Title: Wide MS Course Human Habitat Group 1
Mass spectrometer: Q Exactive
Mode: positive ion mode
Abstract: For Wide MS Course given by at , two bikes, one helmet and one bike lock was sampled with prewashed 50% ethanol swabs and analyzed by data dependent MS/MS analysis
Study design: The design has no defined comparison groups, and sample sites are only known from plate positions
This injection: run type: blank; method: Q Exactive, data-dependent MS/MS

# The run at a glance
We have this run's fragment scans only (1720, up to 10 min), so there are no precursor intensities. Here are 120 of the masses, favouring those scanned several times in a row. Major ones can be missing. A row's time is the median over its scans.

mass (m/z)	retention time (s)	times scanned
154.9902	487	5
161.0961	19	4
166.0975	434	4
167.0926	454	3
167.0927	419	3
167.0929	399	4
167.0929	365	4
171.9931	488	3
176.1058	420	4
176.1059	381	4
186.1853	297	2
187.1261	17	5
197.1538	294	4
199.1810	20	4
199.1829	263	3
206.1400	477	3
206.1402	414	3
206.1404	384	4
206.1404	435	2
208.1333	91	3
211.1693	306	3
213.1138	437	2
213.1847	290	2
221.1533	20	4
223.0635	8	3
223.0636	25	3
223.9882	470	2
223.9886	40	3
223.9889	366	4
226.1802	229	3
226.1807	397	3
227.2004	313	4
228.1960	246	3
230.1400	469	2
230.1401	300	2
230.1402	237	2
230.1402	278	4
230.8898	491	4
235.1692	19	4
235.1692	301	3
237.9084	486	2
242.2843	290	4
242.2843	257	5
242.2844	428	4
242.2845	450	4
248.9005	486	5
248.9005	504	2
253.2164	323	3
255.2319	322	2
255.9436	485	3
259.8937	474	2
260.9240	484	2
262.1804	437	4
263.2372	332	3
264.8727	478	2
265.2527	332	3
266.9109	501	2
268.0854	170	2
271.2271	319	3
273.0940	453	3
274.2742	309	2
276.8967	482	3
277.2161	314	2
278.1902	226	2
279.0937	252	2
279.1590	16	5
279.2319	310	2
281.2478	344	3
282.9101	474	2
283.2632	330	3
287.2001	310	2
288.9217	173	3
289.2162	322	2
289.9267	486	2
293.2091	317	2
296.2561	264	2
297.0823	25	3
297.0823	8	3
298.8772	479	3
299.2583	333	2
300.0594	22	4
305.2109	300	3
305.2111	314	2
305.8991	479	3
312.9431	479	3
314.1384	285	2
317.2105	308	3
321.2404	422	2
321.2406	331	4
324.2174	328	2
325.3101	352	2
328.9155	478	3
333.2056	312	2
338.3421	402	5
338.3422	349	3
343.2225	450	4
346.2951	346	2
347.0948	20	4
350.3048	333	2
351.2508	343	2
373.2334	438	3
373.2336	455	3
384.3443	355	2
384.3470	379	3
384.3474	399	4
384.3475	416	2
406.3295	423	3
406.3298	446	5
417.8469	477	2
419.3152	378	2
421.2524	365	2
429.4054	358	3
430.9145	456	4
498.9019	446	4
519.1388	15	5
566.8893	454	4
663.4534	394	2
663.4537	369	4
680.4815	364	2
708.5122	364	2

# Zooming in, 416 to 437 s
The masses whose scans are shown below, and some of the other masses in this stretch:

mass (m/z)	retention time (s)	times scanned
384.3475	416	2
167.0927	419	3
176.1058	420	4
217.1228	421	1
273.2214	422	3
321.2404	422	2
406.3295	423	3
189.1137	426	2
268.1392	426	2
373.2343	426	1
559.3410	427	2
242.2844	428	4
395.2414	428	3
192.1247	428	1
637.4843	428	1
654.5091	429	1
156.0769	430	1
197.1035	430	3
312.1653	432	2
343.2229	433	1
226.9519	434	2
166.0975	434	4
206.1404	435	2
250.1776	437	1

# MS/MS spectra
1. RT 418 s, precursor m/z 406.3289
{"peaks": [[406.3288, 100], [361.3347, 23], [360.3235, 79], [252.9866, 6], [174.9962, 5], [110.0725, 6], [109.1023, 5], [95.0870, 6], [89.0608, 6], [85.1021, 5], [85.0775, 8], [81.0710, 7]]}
Precursor loses CH2O2 to 360.3235. The ion is C23H45NNaO3+. Another ion of the same compound would help confirm this.

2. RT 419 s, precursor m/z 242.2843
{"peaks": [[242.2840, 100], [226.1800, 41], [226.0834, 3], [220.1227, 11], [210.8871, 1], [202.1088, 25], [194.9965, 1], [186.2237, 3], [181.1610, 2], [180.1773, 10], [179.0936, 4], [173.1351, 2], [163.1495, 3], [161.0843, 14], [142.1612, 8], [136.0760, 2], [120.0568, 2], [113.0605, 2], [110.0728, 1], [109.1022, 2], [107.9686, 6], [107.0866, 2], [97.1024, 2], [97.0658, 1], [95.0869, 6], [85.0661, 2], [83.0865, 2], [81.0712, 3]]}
Fragments: 97.1024 C7H13+, 83.0865 C6H11+. Ion formula probably C16H36N+.

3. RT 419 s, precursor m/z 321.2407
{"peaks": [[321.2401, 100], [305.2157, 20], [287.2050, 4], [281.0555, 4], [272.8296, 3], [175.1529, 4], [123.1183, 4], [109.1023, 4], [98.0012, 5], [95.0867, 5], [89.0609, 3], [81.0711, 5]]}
Ion formula probably C18H34NaO3+. This spectrum alone may not be enough to confirm it.

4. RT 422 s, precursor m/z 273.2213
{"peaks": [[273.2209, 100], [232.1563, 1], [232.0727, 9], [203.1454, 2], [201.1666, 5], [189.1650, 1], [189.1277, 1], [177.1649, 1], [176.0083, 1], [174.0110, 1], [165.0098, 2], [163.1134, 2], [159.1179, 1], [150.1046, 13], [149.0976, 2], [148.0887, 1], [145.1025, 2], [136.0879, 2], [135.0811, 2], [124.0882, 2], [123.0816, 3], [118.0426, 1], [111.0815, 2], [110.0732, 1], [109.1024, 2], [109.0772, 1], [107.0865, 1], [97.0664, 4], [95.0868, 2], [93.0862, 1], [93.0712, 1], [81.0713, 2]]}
Fragments: 123.0816 C8H11O+, 111.0815 C7H11O+, 109.1024 C8H13+. Ion C19H29O+, likely [M+H]+ of C19H28O; structure open.

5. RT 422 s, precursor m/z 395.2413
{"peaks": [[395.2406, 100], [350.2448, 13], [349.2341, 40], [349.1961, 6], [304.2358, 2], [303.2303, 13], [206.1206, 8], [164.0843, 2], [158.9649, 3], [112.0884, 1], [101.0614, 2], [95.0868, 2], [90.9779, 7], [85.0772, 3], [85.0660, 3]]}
Peaks explained: 303.2303 C18H32NaO2+, 95.0868 C7H11+, 85.0660 C5H9O+. Ion formula probably C20H36NaO6+.

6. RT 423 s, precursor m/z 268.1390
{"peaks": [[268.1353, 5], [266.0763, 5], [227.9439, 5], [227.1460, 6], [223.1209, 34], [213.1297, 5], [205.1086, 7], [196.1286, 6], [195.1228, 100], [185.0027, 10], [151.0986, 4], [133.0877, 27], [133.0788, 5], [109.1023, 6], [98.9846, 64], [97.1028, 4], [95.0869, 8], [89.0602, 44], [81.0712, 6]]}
Ion formula probably C10H22NO7+. This spectrum alone may not be enough to confirm it.

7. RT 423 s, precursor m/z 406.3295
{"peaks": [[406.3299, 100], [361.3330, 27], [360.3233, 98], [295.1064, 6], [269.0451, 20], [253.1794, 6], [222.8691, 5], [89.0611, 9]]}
Ion formula probably C23H45NNaO3+. Another ion of the same compound would help confirm this.

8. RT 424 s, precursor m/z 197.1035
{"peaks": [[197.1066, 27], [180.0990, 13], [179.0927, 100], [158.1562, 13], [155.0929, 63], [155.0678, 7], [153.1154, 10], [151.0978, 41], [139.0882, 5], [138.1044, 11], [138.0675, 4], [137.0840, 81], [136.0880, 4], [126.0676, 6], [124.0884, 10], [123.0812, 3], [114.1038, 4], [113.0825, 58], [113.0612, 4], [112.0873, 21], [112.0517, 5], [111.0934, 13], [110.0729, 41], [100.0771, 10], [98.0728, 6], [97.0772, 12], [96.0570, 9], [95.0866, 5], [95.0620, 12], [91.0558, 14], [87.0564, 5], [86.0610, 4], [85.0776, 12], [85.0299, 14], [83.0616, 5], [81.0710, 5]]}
Precursor loses H2O to 179.0927, C2H2O to 155.0929, CH2O2 to 151.0978. Assigned product ions: 179.0927 C8H11N4O+, 155.0929 C6H11N4O+, 151.0978 C7H11N4+, 113.0825 C4H9N4+. Ion C8H13N4O2+, likely [M+H]+ of C8H12N4O2; structure open.

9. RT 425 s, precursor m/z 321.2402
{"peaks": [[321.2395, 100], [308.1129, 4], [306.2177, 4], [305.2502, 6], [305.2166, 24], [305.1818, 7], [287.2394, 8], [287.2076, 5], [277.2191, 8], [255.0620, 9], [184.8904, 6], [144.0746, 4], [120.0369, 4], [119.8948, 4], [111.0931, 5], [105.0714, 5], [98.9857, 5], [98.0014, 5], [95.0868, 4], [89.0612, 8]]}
Ion formula probably C18H34NaO3+. This spectrum alone may not be enough to confirm it.

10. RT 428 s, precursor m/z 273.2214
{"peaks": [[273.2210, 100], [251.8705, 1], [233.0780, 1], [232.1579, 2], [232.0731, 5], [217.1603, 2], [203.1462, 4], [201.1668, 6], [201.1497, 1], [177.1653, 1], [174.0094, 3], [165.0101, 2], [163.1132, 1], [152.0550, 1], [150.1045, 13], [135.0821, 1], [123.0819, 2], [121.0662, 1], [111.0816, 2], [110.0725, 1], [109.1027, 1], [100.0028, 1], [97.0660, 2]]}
Precursor loses C4H8 to 217.1603. Assigned ions: 217.1603 C15H21O+, 177.1653 C13H21+, 163.1132 C11H15O+, 111.0816 C7H11O+, 97.0660 C6H9O+. Ion C19H29O+, likely [M+H]+ of C19H28O; structure open.

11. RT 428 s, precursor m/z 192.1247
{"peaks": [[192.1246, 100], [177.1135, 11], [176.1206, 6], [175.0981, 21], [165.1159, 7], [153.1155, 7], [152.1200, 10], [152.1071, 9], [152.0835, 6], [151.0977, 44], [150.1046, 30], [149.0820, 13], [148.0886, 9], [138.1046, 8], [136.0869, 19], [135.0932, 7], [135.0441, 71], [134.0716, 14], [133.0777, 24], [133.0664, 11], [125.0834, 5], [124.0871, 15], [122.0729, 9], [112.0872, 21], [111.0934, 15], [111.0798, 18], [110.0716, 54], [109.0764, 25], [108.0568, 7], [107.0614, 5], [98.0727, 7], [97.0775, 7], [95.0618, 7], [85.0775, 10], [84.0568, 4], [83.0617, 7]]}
Precursor loses NH3 to 175.0981. Fragments: 151.0977 C7H11N4+, 110.0716 C5H8N3+. The ion is C9H14N5+.

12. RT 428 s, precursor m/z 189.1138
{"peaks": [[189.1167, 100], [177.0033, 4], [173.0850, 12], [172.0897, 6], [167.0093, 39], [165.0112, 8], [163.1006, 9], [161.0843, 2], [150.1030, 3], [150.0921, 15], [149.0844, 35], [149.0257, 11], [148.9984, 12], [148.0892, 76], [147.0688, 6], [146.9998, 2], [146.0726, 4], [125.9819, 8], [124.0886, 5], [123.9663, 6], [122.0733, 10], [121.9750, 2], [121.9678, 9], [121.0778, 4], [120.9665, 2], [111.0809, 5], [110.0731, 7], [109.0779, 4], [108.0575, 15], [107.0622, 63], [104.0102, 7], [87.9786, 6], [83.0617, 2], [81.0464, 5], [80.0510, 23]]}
By mass alone: 150.0921 C9H12NO+, 111.0809 C7H11O+.

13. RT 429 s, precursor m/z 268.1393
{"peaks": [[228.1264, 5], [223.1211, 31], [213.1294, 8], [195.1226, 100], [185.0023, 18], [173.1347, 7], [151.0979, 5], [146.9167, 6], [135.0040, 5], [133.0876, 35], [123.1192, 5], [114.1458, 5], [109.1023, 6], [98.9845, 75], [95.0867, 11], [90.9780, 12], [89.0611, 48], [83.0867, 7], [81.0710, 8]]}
Ion formula probably C10H22NO7+. This spectrum alone may not be enough to confirm it.

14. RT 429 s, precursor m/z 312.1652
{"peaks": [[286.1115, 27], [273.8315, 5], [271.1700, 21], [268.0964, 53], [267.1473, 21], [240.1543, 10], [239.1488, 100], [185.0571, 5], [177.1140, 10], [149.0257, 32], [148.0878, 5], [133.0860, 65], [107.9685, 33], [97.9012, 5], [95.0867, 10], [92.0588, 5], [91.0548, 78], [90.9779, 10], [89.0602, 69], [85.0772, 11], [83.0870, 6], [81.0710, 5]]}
By mass alone: 133.0860 C6H13O3+, 91.0548 C7H7+, 89.0602 C4H9O2+.

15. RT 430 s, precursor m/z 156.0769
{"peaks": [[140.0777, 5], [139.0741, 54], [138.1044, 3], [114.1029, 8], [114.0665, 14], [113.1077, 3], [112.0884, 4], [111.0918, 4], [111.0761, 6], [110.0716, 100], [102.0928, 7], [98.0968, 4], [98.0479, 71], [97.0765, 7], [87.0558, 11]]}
Precursor loses C2H2O to 114.0665, CH2O2 to 110.0716. Assigned product ions: 114.0665 C4H8N3O+, 110.0716 C5H8N3+, 97.0765 C5H9N2+, 87.0558 C3H7N2O+. Ion C6H10N3O2+, likely [M+H]+ of C6H9N3O2; structure open.

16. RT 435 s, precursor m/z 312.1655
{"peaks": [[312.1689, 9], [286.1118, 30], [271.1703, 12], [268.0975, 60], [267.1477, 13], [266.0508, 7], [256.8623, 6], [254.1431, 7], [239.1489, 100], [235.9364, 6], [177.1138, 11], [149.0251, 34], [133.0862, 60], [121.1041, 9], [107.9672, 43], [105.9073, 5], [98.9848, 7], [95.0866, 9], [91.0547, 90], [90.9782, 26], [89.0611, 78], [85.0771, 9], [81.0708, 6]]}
By mass alone: 133.0862 C6H13O3+, 91.0547 C7H7+.

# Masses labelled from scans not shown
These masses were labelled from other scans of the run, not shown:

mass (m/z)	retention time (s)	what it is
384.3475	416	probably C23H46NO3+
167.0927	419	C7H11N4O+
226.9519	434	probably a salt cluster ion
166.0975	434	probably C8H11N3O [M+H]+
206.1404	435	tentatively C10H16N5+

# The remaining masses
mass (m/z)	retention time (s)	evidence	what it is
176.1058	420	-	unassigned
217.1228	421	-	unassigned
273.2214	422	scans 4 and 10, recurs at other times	probably C19H28O [M+H]+ (perhaps background, or a peak's tail)
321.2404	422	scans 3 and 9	tentatively C18H34NaO3+
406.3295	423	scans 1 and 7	probably C23H45NNaO3+
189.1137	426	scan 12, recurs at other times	unassigned (perhaps background, or a peak's tail)
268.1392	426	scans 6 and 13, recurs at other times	tentatively C10H22NO7+ (perhaps background, or a peak's tail)
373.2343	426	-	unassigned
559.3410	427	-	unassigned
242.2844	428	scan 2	tentatively C16H36N+
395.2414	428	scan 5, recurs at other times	tentatively C20H36NaO6+ (perhaps background, or a peak's tail)
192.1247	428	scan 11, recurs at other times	C9H14N5+ (perhaps background, or a peak's tail)
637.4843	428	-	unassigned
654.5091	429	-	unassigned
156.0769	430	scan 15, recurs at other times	probably C6H9N3O2 [M+H]+ (perhaps background, or a peak's tail)
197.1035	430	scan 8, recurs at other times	probably C8H12N4O2 [M+H]+ (perhaps background, or a peak's tail)
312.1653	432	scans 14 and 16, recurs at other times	unassigned (perhaps background, or a peak's tail)
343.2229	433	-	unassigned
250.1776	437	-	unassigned